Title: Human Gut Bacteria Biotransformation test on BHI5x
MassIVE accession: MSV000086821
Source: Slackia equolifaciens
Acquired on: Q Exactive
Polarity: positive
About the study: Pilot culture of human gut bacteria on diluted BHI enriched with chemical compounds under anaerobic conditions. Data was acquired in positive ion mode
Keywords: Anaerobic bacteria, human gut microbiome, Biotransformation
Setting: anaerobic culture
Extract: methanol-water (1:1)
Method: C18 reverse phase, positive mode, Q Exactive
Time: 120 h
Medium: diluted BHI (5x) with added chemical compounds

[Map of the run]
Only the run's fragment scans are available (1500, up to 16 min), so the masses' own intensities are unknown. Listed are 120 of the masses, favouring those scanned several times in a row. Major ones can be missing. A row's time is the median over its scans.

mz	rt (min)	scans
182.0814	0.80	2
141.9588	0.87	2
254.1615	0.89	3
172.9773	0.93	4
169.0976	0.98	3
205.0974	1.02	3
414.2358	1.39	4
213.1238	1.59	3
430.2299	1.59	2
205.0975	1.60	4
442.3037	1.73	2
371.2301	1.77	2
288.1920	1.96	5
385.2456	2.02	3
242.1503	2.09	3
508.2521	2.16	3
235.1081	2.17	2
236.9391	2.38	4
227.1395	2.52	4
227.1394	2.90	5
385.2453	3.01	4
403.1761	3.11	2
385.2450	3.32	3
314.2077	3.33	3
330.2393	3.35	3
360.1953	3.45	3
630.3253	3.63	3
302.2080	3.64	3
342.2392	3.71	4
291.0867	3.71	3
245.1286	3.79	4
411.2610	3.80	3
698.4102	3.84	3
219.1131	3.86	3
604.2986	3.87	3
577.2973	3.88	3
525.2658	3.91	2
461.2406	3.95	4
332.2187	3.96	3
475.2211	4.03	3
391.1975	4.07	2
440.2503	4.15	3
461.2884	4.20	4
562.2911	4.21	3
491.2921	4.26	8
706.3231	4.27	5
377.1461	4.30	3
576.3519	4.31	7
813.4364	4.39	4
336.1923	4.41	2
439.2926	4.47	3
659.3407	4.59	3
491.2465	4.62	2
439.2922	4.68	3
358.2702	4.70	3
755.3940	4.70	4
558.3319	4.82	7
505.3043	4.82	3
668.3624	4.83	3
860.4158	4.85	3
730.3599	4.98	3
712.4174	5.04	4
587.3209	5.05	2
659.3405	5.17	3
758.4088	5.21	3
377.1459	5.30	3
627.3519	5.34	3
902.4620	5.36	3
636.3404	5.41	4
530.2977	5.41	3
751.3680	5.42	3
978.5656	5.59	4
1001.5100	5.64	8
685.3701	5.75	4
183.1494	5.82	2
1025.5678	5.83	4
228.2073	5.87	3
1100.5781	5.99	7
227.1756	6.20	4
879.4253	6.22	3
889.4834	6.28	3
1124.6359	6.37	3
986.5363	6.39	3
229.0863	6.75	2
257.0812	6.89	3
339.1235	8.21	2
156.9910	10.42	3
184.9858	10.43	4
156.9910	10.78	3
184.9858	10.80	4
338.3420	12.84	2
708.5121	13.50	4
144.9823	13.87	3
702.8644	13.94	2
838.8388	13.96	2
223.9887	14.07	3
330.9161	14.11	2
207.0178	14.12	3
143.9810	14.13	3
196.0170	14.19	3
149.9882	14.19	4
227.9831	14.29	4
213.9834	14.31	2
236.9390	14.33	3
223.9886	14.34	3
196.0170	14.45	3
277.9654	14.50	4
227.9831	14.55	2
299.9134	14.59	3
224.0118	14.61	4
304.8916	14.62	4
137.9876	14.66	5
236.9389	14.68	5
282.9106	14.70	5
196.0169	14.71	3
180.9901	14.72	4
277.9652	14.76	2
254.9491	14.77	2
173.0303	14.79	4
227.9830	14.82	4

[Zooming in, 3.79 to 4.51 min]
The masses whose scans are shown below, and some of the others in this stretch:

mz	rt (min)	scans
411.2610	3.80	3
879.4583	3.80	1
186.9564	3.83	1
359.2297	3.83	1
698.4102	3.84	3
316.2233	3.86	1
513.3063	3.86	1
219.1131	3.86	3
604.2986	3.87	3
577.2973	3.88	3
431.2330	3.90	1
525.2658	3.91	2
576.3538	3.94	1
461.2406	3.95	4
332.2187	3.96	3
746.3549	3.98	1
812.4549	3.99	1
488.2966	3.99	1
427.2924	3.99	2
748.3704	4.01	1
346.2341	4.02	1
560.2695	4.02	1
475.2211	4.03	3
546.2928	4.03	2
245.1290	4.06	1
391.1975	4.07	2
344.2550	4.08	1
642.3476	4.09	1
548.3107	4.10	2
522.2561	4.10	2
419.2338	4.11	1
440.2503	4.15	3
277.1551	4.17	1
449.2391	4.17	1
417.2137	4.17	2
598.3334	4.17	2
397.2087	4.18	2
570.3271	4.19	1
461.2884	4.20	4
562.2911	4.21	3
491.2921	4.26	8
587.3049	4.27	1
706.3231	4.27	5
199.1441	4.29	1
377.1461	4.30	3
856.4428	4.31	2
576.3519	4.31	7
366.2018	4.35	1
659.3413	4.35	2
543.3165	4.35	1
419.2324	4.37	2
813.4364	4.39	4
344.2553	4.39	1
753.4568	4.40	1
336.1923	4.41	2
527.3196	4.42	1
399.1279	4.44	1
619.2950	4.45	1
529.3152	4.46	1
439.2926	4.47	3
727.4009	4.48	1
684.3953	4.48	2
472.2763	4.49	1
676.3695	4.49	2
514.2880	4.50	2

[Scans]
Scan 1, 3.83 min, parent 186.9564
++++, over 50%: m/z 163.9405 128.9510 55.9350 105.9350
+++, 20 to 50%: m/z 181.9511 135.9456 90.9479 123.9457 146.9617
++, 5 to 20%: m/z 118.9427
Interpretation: Reads as inorganic or metal-containing ion. Estimated probability 0.80.

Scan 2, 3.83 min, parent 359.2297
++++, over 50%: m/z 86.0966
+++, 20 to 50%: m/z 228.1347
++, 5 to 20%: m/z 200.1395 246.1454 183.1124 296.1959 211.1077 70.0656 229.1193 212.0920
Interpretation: Tentatively Leu-Asn-Ile, CCC(C)C(NC(=O)C(CC(N)=O)NC(=O)C(N)CC(C)C)C(=O)O or a related isomer (C16H30N4O5, [M+H]+). Estimated probability 0.52.
Peaks:
70.0656 C4H8N+
86.0966 C5H12N+
183.1124 C9H15N2O2+
200.1395 C9H18N3O2+
211.1077 C10H15N2O3+
212.0920 C10H14NO4+
228.1347 C10H18N3O3+
229.1193 C10H17N2O4+
246.1454 C10H20N3O4+
Candidates for C16H30N4O5 [M+H]+, with the chance of each:
Leu-Asn-Ile, CCC(C)C(NC(=O)C(CC(N)=O)NC(=O)C(N)CC(C)C)C(=O)O (0.17)
Ile-Asn-Ile, CCC(C)C(N)C(=O)NC(CC(N)=O)C(=O)NC(C(=O)O)C(C)CC (0.12)
Ile-Asn-Leu, CCC(C)C(N)C(=O)NC(CC(N)=O)C(=O)NC(CC(C)C)C(=O)O (0.07)
Leu-Asn-Leu, CC(C)CC(N)C(=O)NC(CC(N)=O)C(=O)NC(CC(C)C)C(=O)O (0.06)
other (0.58)

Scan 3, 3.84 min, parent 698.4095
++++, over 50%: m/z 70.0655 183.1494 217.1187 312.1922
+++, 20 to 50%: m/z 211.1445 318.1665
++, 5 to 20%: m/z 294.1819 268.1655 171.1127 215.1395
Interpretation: Ion C32H56N7O10+, likely [M+H]+ of C32H55N7O10; structure open. Estimated probability 0.84.
Peaks:
70.0655 C4H8N+
171.1127 C8H15N2O2+
183.1494 C10H19N2O+
211.1445 C11H19N2O2+
215.1395 C10H19N2O3+
217.1187 C9H17N2O4+
268.1655 C13H22N3O3+
294.1819 C15H24N3O3+
312.1922 C15H26N3O4+
318.1665 C13H24N3O6+

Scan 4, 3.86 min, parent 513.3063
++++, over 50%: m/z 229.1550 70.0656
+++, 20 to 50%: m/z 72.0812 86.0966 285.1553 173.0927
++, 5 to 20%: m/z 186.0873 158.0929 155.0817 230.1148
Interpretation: Tentative composition C23H41N6O7+. Estimated probability 0.59.
Peaks:
70.0656 C4H8N+
72.0812 C4H10N+
86.0966 C5H12N+
155.0817 C7H11N2O2+
158.0929 C6H12N3O2+
173.0927 C7H13N2O3+
186.0873 C7H12N3O3+
229.1550 C11H21N2O3+
285.1553 C12H21N4O4+

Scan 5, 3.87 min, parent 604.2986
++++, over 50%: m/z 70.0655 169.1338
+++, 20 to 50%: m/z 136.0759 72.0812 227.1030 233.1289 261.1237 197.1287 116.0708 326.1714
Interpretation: Tentatively beta-casochemotide-1, CC(C)C(NC(=O)C1CCCN1C(=O)C(N)Cc1ccc(O)cc1)C(=O)NC(CCC(=O)O)C(=O)N1CCCC1C(=O)O or a related isomer (C29H41N5O9, [M+H]+). Estimated probability 0.52. Class: Polypeptides.
Peaks:
70.0655 C4H8N+
72.0812 C4H10N+
116.0708 C5H10NO2+
136.0759 C8H10NO+
169.1338 C9H17N2O+
197.1287 C10H17N2O2+
227.1030 C10H15N2O4+
233.1289 C13H17N2O2+
261.1237 C14H17N2O3+
326.1714 C15H24N3O5+

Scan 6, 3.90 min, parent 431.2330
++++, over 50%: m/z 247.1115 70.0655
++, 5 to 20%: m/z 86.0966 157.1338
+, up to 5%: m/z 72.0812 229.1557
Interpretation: Ion C19H35N4O5S+, likely [M+H]+ of C19H34N4O5S; structure open. Estimated probability 1.00. Class: Polypeptides.
Peaks:
70.0655 C4H8N+
72.0812 C4H10N+
86.0966 C5H12N+
157.1338 C8H17N2O+
247.1115 C10H19N2O3S+
Candidates for C19H34N4O5S [M+H]+, with the chance of each:
CCC(C)C(NC(=O)C(C)N)C(=O)N1CCCC1C(=O)NC(CCSC)C(=O)O (0.26)
CSCCC(NC(=O)C1CCCN1C(=O)C(CC(C)C)NC(=O)C(C)N)C(=O)O (0.16)
other (0.58)

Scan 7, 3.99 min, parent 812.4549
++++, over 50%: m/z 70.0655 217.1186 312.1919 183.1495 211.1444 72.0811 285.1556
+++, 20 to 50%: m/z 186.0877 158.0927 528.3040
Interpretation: Tentative composition C36H62N9O12+. Estimated probability 0.74.
Peaks:
70.0655 C4H8N+
72.0811 C4H10N+
158.0927 C6H12N3O2+
183.1495 C10H19N2O+
186.0877 C7H12N3O3+
211.1444 C11H19N2O2+
217.1186 C9H17N2O4+
312.1919 C15H26N3O4+

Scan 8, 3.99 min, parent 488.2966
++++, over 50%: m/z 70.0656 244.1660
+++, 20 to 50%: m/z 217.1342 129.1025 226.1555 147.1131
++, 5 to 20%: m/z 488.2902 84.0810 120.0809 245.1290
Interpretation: By mass alone: 147.1131 C6H15N2O2+, 129.1025 C6H13N2O+, 120.0809 C8H10N+, 84.0810 C5H10N+, 70.0656 C4H8N+. Commonly read as 84.0810 (lysine or pipecolate immonium), 70.0656 (proline immonium), though other structures fit. Formula: undetermined. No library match.

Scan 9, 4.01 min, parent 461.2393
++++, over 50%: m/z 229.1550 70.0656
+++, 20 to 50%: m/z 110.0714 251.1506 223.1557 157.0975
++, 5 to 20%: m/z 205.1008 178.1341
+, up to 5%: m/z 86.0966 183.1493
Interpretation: By mass alone: 157.0975 C7H13N2O2+, 110.0714 C5H8N3+, 70.0656 C4H8N+. Commonly read as 110.0714 (histidine immonium), 70.0656 (proline immonium), though other structures fit. Formula: undetermined. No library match.

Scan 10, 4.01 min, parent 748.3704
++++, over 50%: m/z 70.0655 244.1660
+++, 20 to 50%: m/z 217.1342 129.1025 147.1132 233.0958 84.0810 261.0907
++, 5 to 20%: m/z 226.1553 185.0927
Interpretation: Likely CSCCC(NC(=O)C(N)CCC(=O)O)C(=O)N1CCCC1C(=O)NC(Cc1ccccc1)C(=O)N1CCCC1C(=O)NC(CCCCN)C(=O)O or a close isomer (C35H53N7O9S, [M+H]+). Estimated probability 0.76. Class: Polypeptides.
Peaks:
70.0655 C4H8N+
84.0810 C5H10N+
129.1025 C6H13N2O+
147.1132 C6H15N2O2+
185.0927 C8H13N2O3+
217.1342 C13H17N2O+
226.1553 C11H20N3O2+
244.1660 C11H22N3O3+

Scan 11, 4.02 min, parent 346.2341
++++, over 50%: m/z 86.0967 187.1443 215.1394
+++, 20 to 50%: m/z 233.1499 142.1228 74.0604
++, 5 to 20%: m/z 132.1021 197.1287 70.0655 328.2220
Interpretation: Ion C16H32N3O5+, likely [M+H]+ of C16H31N3O5; structure open. Estimated probability 0.98. Class: Polypeptides.
Peaks:
70.0655 C4H8N+
74.0604 C3H8NO+
86.0967 C5H12N+
132.1021 C6H14NO2+
142.1228 C8H16NO+
187.1443 C9H19N2O2+
197.1287 C10H17N2O2+
215.1394 C10H19N2O3+
233.1499 C10H21N2O4+
Candidates for C16H31N3O5 [M+H]+, with the chance of each:
Thr-Ile-Ile, CCC(C)C(NC(=O)C(NC(=O)C(N)C(C)O)C(C)CC)C(=O)O (0.13)
Thr-Ile-Leu, CCC(C)C(NC(=O)C(N)C(C)O)C(=O)NC(CC(C)C)C(=O)O (0.07)
Thr-Leu-Ile, CCC(C)C(NC(=O)C(CC(C)C)NC(=O)C(N)C(C)O)C(=O)O (0.05)
other (0.75)

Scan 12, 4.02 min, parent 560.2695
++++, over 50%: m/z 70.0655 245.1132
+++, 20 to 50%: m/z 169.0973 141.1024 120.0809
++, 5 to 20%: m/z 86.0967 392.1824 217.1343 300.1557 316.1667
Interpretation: By mass alone: 169.0973 C8H13N2O2+, 141.1024 C7H13N2O+, 120.0809 C8H10N+, 86.0967 C5H12N+, 70.0655 C4H8N+. Commonly read as 120.0809 (phenylalanine immonium), 70.0655 (proline immonium), though other structures fit. Formula: undetermined. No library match.

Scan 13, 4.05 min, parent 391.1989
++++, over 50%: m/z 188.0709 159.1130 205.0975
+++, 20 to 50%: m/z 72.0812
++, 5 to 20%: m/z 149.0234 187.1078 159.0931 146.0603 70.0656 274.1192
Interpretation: Ion C19H27N4O5+, likely [M+H]+ of C19H26N4O5; structure open. Estimated probability 1.00.
Peaks:
70.0656 C4H8N+
72.0812 C4H10N+
146.0603 C9H8NO+
149.0234 C8H5O3+
159.1130 C7H15N2O2+
187.1078 C8H15N2O3+
188.0709 C11H10NO2+
205.0975 C11H13N2O2+
274.1192 C14H16N3O3+
Candidates for C19H26N4O5 [M+H]+, with the chance of each:
CC(C)C(N)C(=O)NC(CO)C(=O)NC(Cc1c[nH]c2ccccc12)C(=O)O (0.21)
CC(C)C(NC(=O)C(N)CO)C(=O)NC(Cc1c[nH]c2ccccc12)C(=O)O (0.03)
other (0.76)

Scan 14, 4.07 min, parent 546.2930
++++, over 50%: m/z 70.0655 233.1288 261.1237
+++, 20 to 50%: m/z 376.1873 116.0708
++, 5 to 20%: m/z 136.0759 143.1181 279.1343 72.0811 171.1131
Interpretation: Tentatively CC(N)C(=O)NC(C(=O)N1CCCC1C(=O)NC(Cc1ccc(O)cc1)C(=O)N1CCCC1C(=O)O)C(C)C or a related isomer (C27H39N5O7, [M+H]+). Estimated probability 0.58. Class: Polypeptides.
Peaks:
70.0655 C4H8N+
72.0811 C4H10N+
116.0708 C5H10NO2+
136.0759 C8H10NO+
143.1181 C7H15N2O+
171.1131 C8H15N2O2+
233.1288 C13H17N2O2+
261.1237 C14H17N2O3+
279.1343 C14H19N2O4+
376.1873 C19H26N3O5+

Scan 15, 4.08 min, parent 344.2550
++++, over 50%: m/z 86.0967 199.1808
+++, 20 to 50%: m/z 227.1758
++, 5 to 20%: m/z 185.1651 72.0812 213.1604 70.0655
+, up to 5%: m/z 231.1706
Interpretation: Ion C17H34N3O4+, likely [M+H]+ of C17H33N3O4; structure open. Estimated probability 0.99.
Peaks:
70.0655 C4H8N+
72.0812 C4H10N+
86.0967 C5H12N+
185.1651 C10H21N2O+
199.1808 C11H23N2O+
213.1604 C11H21N2O2+
227.1758 C12H23N2O2+
231.1706 C11H23N2O3+
Candidates for C17H33N3O4 [M+H]+, with the chance of each:
Ile-Ile-Val, CCC(C)C(N)C(=O)NC(C(=O)NC(C(=O)O)C(C)C)C(C)CC (0.18)
Leu-Ile-Val, CCC(C)C(NC(=O)C(N)CC(C)C)C(=O)NC(C(=O)O)C(C)C (0.07)
Ile-Leu-Val, CCC(C)C(N)C(=O)NC(CC(C)C)C(=O)NC(C(=O)O)C(C)C (0.07)
Leu-Leu-Val, CC(C)CC(N)C(=O)NC(CC(C)C)C(=O)NC(C(=O)O)C(C)C (0.05)
other (0.63)

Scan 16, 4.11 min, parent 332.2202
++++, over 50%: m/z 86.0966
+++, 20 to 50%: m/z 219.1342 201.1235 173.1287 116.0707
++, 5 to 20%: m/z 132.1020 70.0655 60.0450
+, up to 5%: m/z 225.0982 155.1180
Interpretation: By mass alone: 173.1287 C8H17N2O2+, 132.1020 C6H14NO2+, 116.0707 C5H10NO2+, 86.0966 C5H12N+, 70.0655 C4H8N+. Commonly read as 86.0966 (leucine or isoleucine immonium), 70.0655 (proline immonium), though other structures fit. Formula: undetermined. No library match.

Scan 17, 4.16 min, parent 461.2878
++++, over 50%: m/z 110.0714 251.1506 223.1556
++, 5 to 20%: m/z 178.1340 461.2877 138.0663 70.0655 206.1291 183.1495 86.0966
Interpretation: By mass alone: 138.0663 C6H8N3O+, 110.0714 C5H8N3+, 86.0966 C5H12N+, 70.0655 C4H8N+. Commonly read as 110.0714 (histidine immonium), though other structures fit. Candidate ion formulas, none certain: C23H37N6O4+, score 0.30. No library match.

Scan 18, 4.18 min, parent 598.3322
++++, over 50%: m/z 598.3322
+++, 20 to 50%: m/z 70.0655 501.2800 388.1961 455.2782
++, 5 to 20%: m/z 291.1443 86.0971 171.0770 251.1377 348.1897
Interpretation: Ion C28H45N7NaO6+, likely [M+Na]+ of C28H45N7O6; structure open. Estimated probability 0.87. Class: Polypeptides.
Peaks:
70.0655 C4H8N+
86.0971 C5H12N+
171.0770 C7H11N2O3+
251.1377 C11H20N2NaO3+
348.1897 C16H27N3NaO4+
388.1961 C17H27N5NaO4+
501.2800 C23H38N6NaO5+
598.3322 C28H45N7NaO6+ precursor
Candidates for C28H45N7O6 [M+Na]+, with the chance of each:
CC(C)CC(NC(=O)C1CCCN1C(=O)C(CC(C)C)NC(=O)C(N)Cc1cnc[nH]1)C(=O)N1CCCC1C(=O)O (0.08)
CCC(C)C(NC(=O)C1CCCN1C(=O)C(NC(=O)C(N)Cc1cnc[nH]1)C(C)CC)C(=O)N1CCCC1C(=O)O (in silico) (0.04)
other (0.88)

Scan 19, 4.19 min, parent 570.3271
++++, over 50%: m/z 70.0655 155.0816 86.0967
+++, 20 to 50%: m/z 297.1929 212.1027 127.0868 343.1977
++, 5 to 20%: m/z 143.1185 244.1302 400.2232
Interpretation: Tentative composition C25H44N7O8+. Estimated probability 0.53.
Peaks:
70.0655 C4H8N+
86.0967 C5H12N+
127.0868 C6H11N2O+
143.1185 C7H15N2O+
155.0816 C7H11N2O2+
212.1027 C9H14N3O3+
297.1929 C14H25N4O3+
343.1977 C15H27N4O5+
400.2232 C22H30N3O4+

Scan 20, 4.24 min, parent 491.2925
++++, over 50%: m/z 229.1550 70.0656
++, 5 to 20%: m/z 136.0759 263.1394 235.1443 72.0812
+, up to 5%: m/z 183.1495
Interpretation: By mass alone: 136.0759 C8H10NO+, 72.0812 C4H10N+, 70.0656 C4H8N+. Commonly read as 136.0759 (tyrosine immonium), 70.0656 (proline immonium), though other structures fit. Formula: undetermined. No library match.

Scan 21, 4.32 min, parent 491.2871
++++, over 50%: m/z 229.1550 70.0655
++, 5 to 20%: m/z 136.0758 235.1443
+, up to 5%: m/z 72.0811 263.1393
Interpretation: Tentative composition C25H39N4O6+. Estimated probability 0.89.
Peaks:
70.0655 C4H8N+
136.0758 C8H10NO+
229.1550 C11H21N2O3+
235.1443 C13H19N2O2+

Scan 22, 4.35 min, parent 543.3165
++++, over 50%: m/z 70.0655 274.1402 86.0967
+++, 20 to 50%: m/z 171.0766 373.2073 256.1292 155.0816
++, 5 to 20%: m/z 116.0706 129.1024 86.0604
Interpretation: Tentative composition C24H43N6O8+. A better scan would help confirm this. Estimated probability 0.52.
Peaks:
70.0655 C4H8N+
86.0604 C4H8NO+
86.0967 C5H12N+
116.0706 C5H10NO2+
129.1024 C6H13N2O+
155.0816 C7H11N2O2+
171.0766 C7H11N2O3+
256.1292 C11H18N3O4+
274.1402 C11H20N3O5+

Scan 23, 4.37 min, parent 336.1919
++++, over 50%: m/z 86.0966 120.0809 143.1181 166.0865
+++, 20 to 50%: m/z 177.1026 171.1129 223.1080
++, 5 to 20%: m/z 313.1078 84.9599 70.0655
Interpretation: Tentatively Ile-Gly-Phe, CCC(C)C(N)C(=O)NCC(=O)NC(Cc1ccccc1)C(=O)O or a related isomer (C17H25N3O4, [M+H]+). Estimated probability 0.58. Class: Polypeptides.
Peaks:
70.0655 C4H8N+
86.0966 C5H12N+
120.0809 C8H10N+
143.1181 C7H15N2O+
166.0865 C9H12NO2+
171.1129 C8H15N2O2+
177.1026 C10H13N2O+
223.1080 C11H15N2O3+

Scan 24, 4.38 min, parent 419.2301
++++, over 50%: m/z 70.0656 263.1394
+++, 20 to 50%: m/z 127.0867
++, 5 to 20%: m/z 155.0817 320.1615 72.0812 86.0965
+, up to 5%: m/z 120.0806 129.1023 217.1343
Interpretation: Ion C21H31N4O5+, likely [M+H]+ of C21H30N4O5; structure open. A better scan would help confirm this. Estimated probability 0.81.
Peaks:
70.0656 C4H8N+
72.0812 C4H10N+
86.0965 C5H12N+
120.0806 C8H10N+
127.0867 C6H11N2O+
155.0817 C7H11N2O2+
263.1394 C14H19N2O3+
320.1615 C16H22N3O4+
Candidates for C21H30N4O5 [M+H]+, with the chance of each:
CC(C)C(N)C(=O)N1CCCC1C(=O)NCC(=O)NC(Cc1ccccc1)C(=O)O (in silico) (0.18)
other (0.82)

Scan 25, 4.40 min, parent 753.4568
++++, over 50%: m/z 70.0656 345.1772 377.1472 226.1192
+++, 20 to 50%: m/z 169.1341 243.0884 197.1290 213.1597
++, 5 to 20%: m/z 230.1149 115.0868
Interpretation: By mass alone: 169.1341 C9H17N2O+, 115.0868 C5H11N2O+, 70.0656 C4H8N+. Commonly read as 70.0656 (proline immonium), though other structures fit. Formula: undetermined. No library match.

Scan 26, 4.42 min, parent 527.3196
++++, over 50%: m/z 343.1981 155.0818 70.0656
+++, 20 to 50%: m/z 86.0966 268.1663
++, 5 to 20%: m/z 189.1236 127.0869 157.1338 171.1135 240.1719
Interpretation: Ion C24H43N6O7+, likely [M+H]+ of C24H42N6O7; structure open. Estimated probability 0.84. Class: Polypeptides.
Peaks:
70.0656 C4H8N+
86.0966 C5H12N+
127.0869 C6H11N2O+
155.0818 C7H11N2O2+
157.1338 C8H17N2O+
171.1135 C8H15N2O2+
189.1236 C8H17N2O3+
240.1719 C12H22N3O2+
268.1663 C13H22N3O3+
343.1981 C15H27N4O5+

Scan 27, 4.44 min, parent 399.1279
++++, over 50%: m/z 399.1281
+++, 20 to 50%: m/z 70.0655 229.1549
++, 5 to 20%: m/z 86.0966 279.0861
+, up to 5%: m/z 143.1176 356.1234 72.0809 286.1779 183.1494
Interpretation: [M+Na]+ of C17H20N4O6, probably Riboflavin, Cc1cc2nc3c(=O)[nH]c(=O)nc-3n(CC(O)C(O)C(O)CO)c2cc1C. Estimated probability 0.88. Class: Pteridines and derivatives.
Peaks:
70.0655 C4H8N+
72.0809 C4H10N+
86.0966 C5H12N+
143.1176 C7H15N2O+
399.1281 C17H20N4NaO6+ precursor
Candidates for C17H20N4O6 [M+Na]+, with the chance of each:
Riboflavin, Cc1cc2nc3c(=O)[nH]c(=O)nc-3n(CC(O)C(O)C(O)CO)c2cc1C (0.88)
other (0.12)

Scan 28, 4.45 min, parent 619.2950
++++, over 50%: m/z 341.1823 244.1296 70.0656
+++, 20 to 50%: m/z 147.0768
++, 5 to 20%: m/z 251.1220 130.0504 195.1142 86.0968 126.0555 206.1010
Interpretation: By mass alone: 147.0768 C5H11N2O3+, 130.0504 C5H8NO3+, 126.0555 C6H8NO2+, 86.0968 C5H12N+, 70.0656 C4H8N+. Commonly read as 70.0656 (proline immonium), though other structures fit. Formula: undetermined. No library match.

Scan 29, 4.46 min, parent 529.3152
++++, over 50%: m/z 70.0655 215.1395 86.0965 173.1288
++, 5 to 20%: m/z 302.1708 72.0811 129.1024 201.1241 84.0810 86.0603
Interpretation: By mass alone: 173.1288 C8H17N2O2+, 129.1024 C6H13N2O+, 86.0965 C5H12N+, 86.0603 C4H8NO+, 84.0810 C5H10N+, 72.0811 C4H10N+, 70.0655 C4H8N+. Commonly read as 86.0965 (leucine or isoleucine immonium), 70.0655 (proline immonium), though other structures fit. Formula: undetermined. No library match.

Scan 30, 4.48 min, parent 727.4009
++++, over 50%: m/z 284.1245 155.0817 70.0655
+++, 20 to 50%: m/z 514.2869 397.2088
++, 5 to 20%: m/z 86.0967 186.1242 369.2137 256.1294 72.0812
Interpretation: Tentative composition C32H55N8O11+. Estimated probability 0.64.
Peaks:
70.0655 C4H8N+
72.0812 C4H10N+
86.0967 C5H12N+
155.0817 C7H11N2O2+
186.1242 C8H16N3O2+
256.1294 C11H18N3O4+
284.1245 C12H18N3O5+
369.2137 C17H29N4O5+
397.2088 C18H29N4O6+
514.2869 C23H40N5O8+

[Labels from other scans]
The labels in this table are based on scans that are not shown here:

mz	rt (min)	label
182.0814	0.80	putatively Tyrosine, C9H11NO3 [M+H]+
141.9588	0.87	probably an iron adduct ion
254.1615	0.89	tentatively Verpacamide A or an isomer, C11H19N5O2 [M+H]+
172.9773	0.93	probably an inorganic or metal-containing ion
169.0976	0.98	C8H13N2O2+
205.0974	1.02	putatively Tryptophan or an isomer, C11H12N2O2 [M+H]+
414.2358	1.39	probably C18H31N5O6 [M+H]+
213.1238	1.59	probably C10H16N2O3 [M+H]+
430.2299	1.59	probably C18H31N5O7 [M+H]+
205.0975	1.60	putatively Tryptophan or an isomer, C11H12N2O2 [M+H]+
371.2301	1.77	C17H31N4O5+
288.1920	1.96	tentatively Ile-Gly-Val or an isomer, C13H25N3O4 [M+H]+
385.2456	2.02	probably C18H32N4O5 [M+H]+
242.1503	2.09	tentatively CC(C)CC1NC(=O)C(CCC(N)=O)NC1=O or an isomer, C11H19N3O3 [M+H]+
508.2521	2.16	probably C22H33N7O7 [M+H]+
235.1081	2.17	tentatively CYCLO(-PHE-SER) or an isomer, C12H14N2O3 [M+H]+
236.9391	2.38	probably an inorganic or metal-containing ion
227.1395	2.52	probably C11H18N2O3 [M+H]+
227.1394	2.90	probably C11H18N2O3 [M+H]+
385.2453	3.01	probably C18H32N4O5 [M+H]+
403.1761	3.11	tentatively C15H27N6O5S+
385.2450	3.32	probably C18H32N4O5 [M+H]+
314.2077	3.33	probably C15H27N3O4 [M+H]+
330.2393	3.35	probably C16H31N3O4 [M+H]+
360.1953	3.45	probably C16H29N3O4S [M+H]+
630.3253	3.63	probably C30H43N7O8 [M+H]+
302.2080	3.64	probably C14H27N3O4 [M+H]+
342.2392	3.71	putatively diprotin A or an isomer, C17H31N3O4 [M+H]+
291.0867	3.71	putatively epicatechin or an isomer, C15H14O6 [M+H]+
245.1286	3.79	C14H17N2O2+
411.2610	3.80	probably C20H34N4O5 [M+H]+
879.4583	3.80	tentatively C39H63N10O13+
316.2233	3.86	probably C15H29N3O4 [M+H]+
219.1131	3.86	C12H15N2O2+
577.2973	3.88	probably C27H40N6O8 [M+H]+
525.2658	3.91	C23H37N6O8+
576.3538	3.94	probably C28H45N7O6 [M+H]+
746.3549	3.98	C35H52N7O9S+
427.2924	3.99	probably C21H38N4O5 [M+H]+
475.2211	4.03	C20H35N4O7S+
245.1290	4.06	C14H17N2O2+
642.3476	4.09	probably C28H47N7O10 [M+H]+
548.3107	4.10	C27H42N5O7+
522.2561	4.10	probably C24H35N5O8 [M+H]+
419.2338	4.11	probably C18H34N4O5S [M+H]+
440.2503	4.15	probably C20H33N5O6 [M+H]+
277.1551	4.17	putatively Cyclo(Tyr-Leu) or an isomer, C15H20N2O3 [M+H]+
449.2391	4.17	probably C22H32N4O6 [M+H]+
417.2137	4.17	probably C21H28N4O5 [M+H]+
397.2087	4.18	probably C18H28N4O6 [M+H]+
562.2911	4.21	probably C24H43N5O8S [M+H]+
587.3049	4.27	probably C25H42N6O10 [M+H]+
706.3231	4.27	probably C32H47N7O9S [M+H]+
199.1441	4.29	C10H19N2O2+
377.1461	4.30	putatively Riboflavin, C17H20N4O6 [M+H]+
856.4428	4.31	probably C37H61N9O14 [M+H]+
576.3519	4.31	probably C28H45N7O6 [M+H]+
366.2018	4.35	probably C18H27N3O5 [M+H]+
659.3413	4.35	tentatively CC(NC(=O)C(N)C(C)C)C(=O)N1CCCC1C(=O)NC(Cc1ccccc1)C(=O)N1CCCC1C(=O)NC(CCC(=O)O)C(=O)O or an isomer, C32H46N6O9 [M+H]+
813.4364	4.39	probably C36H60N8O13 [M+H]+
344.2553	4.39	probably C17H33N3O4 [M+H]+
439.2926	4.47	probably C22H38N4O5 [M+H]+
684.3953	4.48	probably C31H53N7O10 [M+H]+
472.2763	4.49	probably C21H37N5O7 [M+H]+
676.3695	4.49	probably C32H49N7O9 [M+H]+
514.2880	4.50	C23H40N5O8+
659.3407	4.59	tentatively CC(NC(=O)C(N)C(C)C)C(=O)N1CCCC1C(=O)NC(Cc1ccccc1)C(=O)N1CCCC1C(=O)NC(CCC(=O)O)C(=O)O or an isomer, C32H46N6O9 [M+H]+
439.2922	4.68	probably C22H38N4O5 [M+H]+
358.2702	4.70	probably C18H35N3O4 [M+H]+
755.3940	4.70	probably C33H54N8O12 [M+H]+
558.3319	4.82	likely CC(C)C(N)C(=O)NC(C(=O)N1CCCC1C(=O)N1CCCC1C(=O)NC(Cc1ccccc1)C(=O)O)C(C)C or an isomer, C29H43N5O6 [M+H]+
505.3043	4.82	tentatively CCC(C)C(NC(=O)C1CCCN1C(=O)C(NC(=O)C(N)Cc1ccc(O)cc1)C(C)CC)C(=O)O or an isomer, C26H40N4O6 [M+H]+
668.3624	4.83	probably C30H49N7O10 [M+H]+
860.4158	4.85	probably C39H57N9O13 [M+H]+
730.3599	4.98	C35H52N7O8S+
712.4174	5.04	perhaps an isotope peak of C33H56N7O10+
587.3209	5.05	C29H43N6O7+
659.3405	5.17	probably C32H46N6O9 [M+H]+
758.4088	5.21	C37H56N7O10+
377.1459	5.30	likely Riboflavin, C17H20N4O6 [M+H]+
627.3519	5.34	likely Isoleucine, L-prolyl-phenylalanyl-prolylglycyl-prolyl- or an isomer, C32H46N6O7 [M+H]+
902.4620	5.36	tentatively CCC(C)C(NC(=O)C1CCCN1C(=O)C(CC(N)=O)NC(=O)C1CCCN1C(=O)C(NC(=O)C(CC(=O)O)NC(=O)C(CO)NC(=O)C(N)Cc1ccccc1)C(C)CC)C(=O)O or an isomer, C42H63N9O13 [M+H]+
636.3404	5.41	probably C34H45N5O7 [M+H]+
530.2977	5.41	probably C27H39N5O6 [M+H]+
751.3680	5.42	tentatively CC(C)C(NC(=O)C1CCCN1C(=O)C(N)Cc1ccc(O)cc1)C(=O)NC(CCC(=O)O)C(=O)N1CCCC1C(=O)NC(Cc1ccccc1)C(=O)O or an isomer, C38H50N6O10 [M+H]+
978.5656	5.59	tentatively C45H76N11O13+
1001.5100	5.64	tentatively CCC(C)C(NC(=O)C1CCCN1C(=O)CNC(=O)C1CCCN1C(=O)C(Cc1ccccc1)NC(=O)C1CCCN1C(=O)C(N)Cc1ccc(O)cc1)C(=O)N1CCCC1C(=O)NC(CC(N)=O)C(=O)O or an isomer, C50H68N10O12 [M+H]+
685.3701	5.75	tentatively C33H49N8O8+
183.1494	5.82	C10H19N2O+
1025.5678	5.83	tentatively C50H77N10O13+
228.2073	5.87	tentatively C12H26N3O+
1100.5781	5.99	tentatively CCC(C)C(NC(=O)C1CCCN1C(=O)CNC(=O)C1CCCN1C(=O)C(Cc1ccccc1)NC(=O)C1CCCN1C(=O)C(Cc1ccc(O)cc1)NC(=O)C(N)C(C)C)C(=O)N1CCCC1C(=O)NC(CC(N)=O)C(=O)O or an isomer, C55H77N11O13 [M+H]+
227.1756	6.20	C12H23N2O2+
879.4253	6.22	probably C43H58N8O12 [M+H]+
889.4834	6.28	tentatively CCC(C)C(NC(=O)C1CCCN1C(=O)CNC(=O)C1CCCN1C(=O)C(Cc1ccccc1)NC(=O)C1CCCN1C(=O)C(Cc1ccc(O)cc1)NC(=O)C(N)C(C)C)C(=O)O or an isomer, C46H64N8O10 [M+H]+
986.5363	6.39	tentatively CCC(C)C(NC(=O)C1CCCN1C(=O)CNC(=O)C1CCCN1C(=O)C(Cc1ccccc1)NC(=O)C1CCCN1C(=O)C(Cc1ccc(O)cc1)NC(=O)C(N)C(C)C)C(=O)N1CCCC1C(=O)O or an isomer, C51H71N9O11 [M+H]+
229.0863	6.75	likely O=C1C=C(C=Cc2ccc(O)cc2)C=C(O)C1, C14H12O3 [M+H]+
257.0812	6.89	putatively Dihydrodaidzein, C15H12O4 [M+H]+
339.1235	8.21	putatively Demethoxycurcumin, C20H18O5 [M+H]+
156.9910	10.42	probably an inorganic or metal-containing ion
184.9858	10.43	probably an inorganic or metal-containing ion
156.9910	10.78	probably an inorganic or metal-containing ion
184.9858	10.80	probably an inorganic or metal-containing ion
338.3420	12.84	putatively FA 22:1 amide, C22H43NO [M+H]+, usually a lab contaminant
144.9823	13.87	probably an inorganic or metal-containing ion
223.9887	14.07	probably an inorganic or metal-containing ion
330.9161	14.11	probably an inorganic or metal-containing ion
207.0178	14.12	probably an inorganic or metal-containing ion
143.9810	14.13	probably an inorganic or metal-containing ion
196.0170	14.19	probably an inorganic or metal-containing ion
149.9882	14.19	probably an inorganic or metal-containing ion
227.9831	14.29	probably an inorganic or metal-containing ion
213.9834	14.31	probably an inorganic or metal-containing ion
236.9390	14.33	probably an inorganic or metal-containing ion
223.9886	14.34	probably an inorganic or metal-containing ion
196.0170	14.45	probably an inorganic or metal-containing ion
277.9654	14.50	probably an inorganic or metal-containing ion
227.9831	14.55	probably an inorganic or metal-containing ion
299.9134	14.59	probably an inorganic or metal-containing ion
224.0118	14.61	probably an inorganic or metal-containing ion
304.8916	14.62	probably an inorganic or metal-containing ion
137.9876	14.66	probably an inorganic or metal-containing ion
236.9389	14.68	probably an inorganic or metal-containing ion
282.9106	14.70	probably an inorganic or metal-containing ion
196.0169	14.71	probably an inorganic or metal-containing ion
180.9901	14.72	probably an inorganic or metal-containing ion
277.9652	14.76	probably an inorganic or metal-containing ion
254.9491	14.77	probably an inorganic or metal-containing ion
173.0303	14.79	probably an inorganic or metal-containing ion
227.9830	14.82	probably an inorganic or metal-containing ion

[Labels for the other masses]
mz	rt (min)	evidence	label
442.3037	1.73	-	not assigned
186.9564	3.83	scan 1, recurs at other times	probably an inorganic or metal-containing ion (perhaps background, or a peak's tail)
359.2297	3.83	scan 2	tentatively Leu-Asn-Ile or an isomer, C16H30N4O5 [M+H]+
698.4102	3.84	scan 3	probably C32H55N7O10 [M+H]+
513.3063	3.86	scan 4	tentatively C23H41N6O7+
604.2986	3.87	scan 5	tentatively beta-casochemotide-1 or an isomer, C29H41N5O9 [M+H]+
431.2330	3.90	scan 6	probably C19H34N4O5S [M+H]+
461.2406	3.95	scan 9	not assigned
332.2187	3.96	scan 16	not assigned
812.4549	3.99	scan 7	tentatively C36H62N9O12+
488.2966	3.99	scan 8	not assigned
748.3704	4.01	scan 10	likely CSCCC(NC(=O)C(N)CCC(=O)O)C(=O)N1CCCC1C(=O)NC(Cc1ccccc1)C(=O)N1CCCC1C(=O)NC(CCCCN)C(=O)O or an isomer, C35H53N7O9S [M+H]+
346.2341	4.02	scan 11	probably C16H31N3O5 [M+H]+
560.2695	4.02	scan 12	not assigned
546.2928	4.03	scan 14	tentatively CC(N)C(=O)NC(C(=O)N1CCCC1C(=O)NC(Cc1ccc(O)cc1)C(=O)N1CCCC1C(=O)O)C(C)C or an isomer, C27H39N5O7 [M+H]+
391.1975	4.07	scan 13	probably C19H26N4O5 [M+H]+
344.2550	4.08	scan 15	probably C17H33N3O4 [M+H]+
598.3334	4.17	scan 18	probably C28H45N7O6 [M+Na]+
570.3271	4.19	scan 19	tentatively C25H44N7O8+
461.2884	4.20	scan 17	not assigned
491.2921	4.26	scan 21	tentatively C25H39N4O6+
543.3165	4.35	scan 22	tentatively C24H43N6O8+
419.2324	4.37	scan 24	probably C21H30N4O5 [M+H]+
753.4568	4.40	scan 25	not assigned
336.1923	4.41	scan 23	tentatively Ile-Gly-Phe or an isomer, C17H25N3O4 [M+H]+
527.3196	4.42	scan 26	probably C24H42N6O7 [M+H]+
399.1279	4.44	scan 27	likely Riboflavin, C17H20N4O6 [M+Na]+
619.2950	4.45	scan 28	not assigned
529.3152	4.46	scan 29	not assigned
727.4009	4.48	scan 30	tentatively C32H55N8O11+
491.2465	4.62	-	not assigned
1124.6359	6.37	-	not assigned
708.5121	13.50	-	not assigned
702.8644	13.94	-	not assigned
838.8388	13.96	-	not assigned